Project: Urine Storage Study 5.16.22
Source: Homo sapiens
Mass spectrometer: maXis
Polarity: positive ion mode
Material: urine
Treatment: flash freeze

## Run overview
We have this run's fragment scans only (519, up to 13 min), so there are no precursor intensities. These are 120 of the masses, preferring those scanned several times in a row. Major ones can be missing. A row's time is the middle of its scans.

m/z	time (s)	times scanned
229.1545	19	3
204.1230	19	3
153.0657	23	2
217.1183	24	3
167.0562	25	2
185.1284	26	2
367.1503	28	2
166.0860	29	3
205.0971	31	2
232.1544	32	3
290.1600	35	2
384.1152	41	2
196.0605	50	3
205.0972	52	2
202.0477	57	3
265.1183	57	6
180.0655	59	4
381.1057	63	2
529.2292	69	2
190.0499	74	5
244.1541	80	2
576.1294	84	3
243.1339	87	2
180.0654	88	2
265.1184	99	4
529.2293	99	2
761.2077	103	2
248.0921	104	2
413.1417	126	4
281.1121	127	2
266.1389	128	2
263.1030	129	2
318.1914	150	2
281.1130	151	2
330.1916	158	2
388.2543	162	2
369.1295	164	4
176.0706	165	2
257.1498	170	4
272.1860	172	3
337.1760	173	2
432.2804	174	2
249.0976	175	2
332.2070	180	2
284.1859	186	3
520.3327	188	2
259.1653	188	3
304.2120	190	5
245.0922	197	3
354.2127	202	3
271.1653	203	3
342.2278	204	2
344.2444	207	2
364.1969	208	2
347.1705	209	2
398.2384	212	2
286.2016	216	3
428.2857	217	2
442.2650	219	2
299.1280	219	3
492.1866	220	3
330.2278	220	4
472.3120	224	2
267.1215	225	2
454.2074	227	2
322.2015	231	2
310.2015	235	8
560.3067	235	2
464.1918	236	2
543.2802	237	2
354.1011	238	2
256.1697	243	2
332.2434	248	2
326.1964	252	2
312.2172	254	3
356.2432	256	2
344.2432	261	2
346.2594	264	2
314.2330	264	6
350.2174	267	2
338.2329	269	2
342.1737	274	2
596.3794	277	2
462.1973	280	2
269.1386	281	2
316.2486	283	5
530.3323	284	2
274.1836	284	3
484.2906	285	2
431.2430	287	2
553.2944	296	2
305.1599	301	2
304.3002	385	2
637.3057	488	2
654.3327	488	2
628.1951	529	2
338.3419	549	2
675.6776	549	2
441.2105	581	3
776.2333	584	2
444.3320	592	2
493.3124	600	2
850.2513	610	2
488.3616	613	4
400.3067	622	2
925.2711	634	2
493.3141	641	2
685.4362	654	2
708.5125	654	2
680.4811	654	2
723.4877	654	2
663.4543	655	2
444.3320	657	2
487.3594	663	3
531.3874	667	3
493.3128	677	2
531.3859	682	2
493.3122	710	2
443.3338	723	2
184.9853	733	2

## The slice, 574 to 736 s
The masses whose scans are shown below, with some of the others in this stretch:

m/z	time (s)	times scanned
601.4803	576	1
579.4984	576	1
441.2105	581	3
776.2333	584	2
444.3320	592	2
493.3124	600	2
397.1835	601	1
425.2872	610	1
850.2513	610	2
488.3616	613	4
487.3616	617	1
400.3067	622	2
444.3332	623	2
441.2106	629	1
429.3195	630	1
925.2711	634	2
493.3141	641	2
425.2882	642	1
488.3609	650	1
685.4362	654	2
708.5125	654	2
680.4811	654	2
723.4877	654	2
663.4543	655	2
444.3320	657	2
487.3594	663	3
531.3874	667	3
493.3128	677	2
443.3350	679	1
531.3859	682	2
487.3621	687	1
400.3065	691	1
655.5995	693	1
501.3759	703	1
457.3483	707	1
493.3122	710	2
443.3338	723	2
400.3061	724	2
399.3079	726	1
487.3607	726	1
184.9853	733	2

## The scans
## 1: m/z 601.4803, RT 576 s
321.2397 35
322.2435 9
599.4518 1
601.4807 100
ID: Ion C36H66NaO5+, likely [M+Na]+ of C36H66O5; structure open. Estimated probability 0.74.
Assigned peaks:
m/z 321.2397 C18H34NaO3+
m/z 601.4807 precursor
Structure candidates for C36H66O5 [M+Na]+, most likely first:
CCCCCCC(O)CC=CCCCCCCCC(=O)OC(=O)CCCCCCCC=CCC(O)CCCCCC (0.07)
12-[(12R)-12-hydroxyoctadec-9-enoyl]oxyoctadec-2-enoic acid, CCCCCCC(O)CC=CCCCCCCCC(=O)OC(CCCCCC)CCCCCCCCC=CC(=O)O (0.06)
something else (0.87)

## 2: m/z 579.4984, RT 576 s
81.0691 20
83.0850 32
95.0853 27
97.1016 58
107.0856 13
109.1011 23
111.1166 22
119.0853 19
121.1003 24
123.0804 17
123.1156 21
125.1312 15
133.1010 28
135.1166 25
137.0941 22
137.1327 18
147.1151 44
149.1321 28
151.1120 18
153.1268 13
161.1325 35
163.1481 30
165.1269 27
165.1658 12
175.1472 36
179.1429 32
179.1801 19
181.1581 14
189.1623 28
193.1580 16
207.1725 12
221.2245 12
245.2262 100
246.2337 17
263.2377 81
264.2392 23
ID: Appears at about the same time as scan 1, and together they fit one molecule, C36H66O5, as [M+Na]+ there and [M+H]+ here. So this ion is probably C36H67O5+.
Assigned peaks:
m/z 81.0691 C6H9+
m/z 83.0850 C6H11+
m/z 95.0853 C7H11+
m/z 97.1016 C7H13+
m/z 107.0856 C8H11+
m/z 109.1011 C8H13+
m/z 111.1166 C8H15+
m/z 119.0853 C9H11+
m/z 121.1003 C9H13+
m/z 123.0804 C8H11O+
m/z 133.1010 C10H13+
m/z 135.1166 C10H15+
m/z 137.1327 C10H17+
m/z 149.1321 C11H17+
m/z 151.1120 C10H15O+
m/z 153.1268 C10H17O+
m/z 161.1325 C12H17+
m/z 163.1481 C12H19+
m/z 165.1269 C11H17O+
m/z 175.1472 C13H19+
m/z 179.1429 C12H19O+
m/z 179.1801 C13H23+
m/z 181.1581 C12H21O+
m/z 193.1580 C13H21O+
m/z 245.2262 C18H29+
m/z 246.2337 C18H30+•
Structure candidates for C36H66O5 [M+H]+, most likely first:
CCCCCCC(O)CC=CCCCCCCCC(=O)OC(CC=CCCCCCCCC(=O)O)CCCCCC (0.16)
CCCCCCC(O)CC=CCCCCCCCC(=O)OC(=O)CCCCCCCC=CCC(O)CCCCCC (0.07)
CCCCCCC(CC=CCCCCCCCC(=O)O)OC(CC=CCCCCCCCC(=O)O)CCCCCC (0.05)
10-[(Z)-10-hydroxyoctadec-12-enoyl]oxyoctadec-12-enoic acid, CCCCCC=CCC(O)CCCCCCCCC(=O)OC(CC=CCCCCC)CCCCCCCCC(=O)O (0.03)
something else (0.69)

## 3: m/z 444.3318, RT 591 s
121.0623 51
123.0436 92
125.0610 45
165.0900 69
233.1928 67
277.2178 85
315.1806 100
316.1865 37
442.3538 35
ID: Ion C24H46NO6+, likely [M+NH4]+ of C24H42O6; structure open.

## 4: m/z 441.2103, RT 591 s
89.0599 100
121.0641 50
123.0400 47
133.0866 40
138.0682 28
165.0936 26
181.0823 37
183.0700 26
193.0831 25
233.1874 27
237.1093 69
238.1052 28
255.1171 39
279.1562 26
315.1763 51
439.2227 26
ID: Precursor loses C6H10O5 to 279.1562. Small ions: 89.0599 C4H9O2+.

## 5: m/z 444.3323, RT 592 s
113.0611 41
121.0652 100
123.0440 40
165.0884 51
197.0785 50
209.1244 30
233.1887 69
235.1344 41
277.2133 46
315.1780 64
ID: Ion formula C24H46NO6+; adduct and structure open. A better scan would help confirm this.

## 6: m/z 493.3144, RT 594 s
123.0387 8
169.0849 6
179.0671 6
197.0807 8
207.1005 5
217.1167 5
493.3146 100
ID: Tentative composition C26H46NaO7+. Another ion of the same compound would help confirm this. Estimated probability 0.71.
Assigned peaks:
m/z 169.0849 C9H13O3+
m/z 179.0671 C8H12NaO3+
m/z 197.0807 C10H13O4+
m/z 207.1005 C12H15O3+
m/z 493.3146 precursor

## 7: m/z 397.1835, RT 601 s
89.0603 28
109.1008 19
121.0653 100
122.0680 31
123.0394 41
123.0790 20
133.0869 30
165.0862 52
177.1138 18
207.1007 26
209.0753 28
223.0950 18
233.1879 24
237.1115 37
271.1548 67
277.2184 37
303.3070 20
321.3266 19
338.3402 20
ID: Tentative composition C18H30NaO8+. This spectrum alone may not be enough to confirm it.

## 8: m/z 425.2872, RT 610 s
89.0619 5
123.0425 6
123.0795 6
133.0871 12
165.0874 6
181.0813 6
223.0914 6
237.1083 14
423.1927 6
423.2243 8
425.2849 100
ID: Tentative composition C22H42NaO6+.

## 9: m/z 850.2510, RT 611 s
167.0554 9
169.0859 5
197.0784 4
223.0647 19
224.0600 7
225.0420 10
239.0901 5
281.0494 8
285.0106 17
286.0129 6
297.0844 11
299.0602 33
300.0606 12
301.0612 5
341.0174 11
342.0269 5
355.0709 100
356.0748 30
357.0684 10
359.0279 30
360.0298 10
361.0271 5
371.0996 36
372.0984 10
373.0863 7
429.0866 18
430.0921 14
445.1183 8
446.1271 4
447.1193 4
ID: Reads as siloxane background ion. Estimated probability 0.95.

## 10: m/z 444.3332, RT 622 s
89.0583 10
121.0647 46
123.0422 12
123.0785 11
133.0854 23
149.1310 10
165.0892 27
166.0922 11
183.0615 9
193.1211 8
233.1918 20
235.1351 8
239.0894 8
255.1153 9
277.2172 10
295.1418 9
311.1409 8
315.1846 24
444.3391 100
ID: Ion formula C24H46NO6+; adduct and structure open. A better scan would help confirm this.

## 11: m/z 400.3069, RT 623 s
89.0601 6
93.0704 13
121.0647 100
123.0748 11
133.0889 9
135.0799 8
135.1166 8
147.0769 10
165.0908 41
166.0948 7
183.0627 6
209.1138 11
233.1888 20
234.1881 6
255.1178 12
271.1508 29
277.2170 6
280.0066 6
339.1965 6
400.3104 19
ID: Tentative composition C22H42NO5+. A better scan would help confirm this. Estimated probability 0.90.
Assigned peaks:
m/z 93.0704 C7H9+
m/z 121.0647 C8H9O+
m/z 135.0799 C9H11O+
m/z 135.1166 C10H15+
m/z 165.0908 C10H13O2+
Structure candidates for C22H38O5 [M+NH4]+, most likely first:
misoprostol, CCCCC(C)(O)CC=CC1C(O)CC(=O)C1CCCCCCC(=O)OC (0.28)
something else (0.72)

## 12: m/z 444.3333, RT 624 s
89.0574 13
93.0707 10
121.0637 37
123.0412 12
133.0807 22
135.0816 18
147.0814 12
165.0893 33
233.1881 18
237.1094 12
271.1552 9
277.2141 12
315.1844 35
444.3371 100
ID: Ion formula C24H46NO6+; adduct and structure open. A better scan would help confirm this.

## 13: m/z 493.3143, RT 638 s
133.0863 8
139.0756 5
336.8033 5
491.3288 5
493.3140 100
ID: Tentative composition C26H46NaO7+. A better scan would help confirm this. Estimated probability 0.69.
Assigned peaks:
m/z 139.0756 C8H11O2+
m/z 493.3140 precursor

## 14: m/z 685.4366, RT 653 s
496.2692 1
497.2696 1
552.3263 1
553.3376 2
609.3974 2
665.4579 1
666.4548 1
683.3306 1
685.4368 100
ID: Tentative composition C42H63NaO4P+. Another ion of the same compound would help confirm this.

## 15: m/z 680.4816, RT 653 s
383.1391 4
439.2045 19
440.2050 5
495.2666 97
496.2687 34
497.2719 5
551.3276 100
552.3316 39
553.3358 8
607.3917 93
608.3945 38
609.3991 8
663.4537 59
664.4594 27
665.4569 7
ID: [M+NH4]+ of C42H63O4P, probably Tris(2,4-di-tert-butylphenyl)phosphate, CC(C)(C)c1ccc(OP(=O)(Oc2ccc(C(C)(C)C)cc2C(C)(C)C)Oc2ccc(C(C)(C)C)cc2C(C)(C)C)c(C(C)(C)C)c1. Estimated probability 0.80. Class: Organic phosphoric acids and derivatives.
Assigned peaks:
m/z 383.1391 C22H24O4P+
m/z 495.2666 C30H40O4P+
m/z 551.3276 C34H48O4P+
m/z 607.3917 C38H56O4P+ (loss of C4H11N)
m/z 663.4537 C42H64O4P+ (loss of NH3)
Structure candidates for C42H63O4P [M+NH4]+, most likely first:
Tris(2,4-di-tert-butylphenyl)phosphate, CC(C)(C)c1ccc(OP(=O)(Oc2ccc(C(C)(C)C)cc2C(C)(C)C)Oc2ccc(C(C)(C)C)cc2C(C)(C)C)c(C(C)(C)C)c1 (0.80)
something else (0.20)

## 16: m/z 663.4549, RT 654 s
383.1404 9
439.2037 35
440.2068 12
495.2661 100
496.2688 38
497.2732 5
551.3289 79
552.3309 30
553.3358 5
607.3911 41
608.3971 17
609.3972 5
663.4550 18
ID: Appears at about the same time as scan 15, and the two masses fit one molecule, C42H63O4P, as [M+NH4]+ there and [M+H]+ here. [M+H]+, C42H63O4P, c1(OP(=O)(Oc2ccc(C(C)(C)C)cc2C(C)(C)C)Oc2ccc(C(C)(C)C)cc2C(C)(C)C)ccc(C(C)(C)C)cc1C(C)(C)C, Tris(2,4-di-tert-butylphenyl)phosphate [level 2].
Assigned peaks:
m/z 383.1404 C22H24O4P+
m/z 439.2037 C26H32O4P+
m/z 495.2661 C30H40O4P+
m/z 551.3289 C34H48O4P+
m/z 607.3911 C38H56O4P+ (loss of C4H8)
m/z 663.4550 precursor

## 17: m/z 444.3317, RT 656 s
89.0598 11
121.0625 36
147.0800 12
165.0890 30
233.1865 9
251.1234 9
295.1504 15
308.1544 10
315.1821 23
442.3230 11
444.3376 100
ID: Ion formula C24H46NO6+; adduct and structure open. A better scan would help confirm this.

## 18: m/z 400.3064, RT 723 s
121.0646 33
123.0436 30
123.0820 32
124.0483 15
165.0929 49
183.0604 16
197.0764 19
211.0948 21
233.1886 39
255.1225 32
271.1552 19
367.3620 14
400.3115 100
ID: Ion formula C22H42NO5+; adduct and structure open. A better scan would help confirm this.

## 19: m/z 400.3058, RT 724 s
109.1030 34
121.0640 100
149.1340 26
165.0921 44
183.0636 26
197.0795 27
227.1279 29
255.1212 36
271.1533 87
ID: [M+NH4]+ of C22H38O5; best candidate, uncertain: Triton X-45(n=4), CC(C)(C)CC(C)(C)c1ccc(OCCOCCOCCOCCO)cc1. A better scan would help confirm this. Estimated probability 0.62.
Assigned peaks:
m/z 121.0640 C8H9O+
m/z 227.1279 C12H19O4+
m/z 271.1533 C14H23O5+
Structure candidates for C22H38O5 [M+NH4]+, most likely first:
Triton X-45(n=4), CC(C)(C)CC(C)(C)c1ccc(OCCOCCOCCOCCO)cc1 (0.62)
something else (0.38)

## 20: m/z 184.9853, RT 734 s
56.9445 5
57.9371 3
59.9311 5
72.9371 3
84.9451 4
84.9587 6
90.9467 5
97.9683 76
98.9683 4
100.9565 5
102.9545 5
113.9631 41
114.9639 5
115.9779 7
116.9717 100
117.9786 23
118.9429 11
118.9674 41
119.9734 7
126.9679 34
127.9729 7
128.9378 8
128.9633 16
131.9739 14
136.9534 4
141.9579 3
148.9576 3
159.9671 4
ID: Reads as inorganic or metal-containing ion. A better scan would help confirm this. Estimated probability 0.78.

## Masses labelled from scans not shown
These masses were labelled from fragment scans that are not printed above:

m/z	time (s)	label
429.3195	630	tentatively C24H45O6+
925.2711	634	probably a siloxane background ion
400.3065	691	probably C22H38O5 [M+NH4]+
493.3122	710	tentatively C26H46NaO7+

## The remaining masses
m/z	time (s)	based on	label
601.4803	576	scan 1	probably C36H66O5 [M+Na]+
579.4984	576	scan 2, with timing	probably [M+H]+ of the molecule that gives 601.4803 (C36H66O5)
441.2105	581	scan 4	not assigned
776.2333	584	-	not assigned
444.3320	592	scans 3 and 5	probably C24H42O6 [M+NH4]+
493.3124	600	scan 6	tentatively C26H46NaO7+
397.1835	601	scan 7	tentatively C18H30NaO8+
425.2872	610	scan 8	tentatively C22H42NaO6+
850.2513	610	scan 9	probably a siloxane background ion
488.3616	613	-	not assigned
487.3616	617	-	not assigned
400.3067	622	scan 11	tentatively C22H42NO5+
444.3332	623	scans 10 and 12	probably C24H46NO6+
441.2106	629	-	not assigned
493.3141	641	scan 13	tentatively C26H46NaO7+
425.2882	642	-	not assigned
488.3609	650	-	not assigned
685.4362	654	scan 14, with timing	probably [M+Na]+ of the molecule that gives 663.4543 (putatively Tris(2,4-di-tert-butylphenyl)phosphate), usually a lab contaminant
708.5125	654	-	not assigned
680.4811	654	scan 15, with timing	probably [M+NH4]+ of the molecule that gives 663.4543 (putatively Tris(2,4-di-tert-butylphenyl)phosphate), usually a lab contaminant
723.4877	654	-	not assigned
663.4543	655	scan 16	putatively Tris(2,4-di-tert-butylphenyl)phosphate, C42H63O4P [M+H]+, usually a lab contaminant
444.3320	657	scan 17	probably C24H46NO6+
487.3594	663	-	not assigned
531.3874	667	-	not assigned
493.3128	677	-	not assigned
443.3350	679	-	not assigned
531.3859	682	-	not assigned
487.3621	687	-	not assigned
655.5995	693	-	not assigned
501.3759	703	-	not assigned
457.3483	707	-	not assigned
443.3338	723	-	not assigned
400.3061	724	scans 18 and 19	tentatively Triton X-45(n=4), C22H38O5 [M+NH4]+, usually a lab contaminant
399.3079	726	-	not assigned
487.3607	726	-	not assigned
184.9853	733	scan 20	probably an inorganic or metal-containing ion

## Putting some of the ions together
- At 576 s, 2 masses probably come from one molecule, C36H66O5: 601.4803 [M+Na]+ and 579.4984 [M+H]+.
- At 655 s, 3 masses probably come from one molecule, putatively Tris(2,4-di-tert-butylphenyl)phosphate (C42H63O4P), usually a lab contaminant: 663.4543 [M+H]+, 685.4362 [M+Na]+ and 680.4811 [M+NH4]+.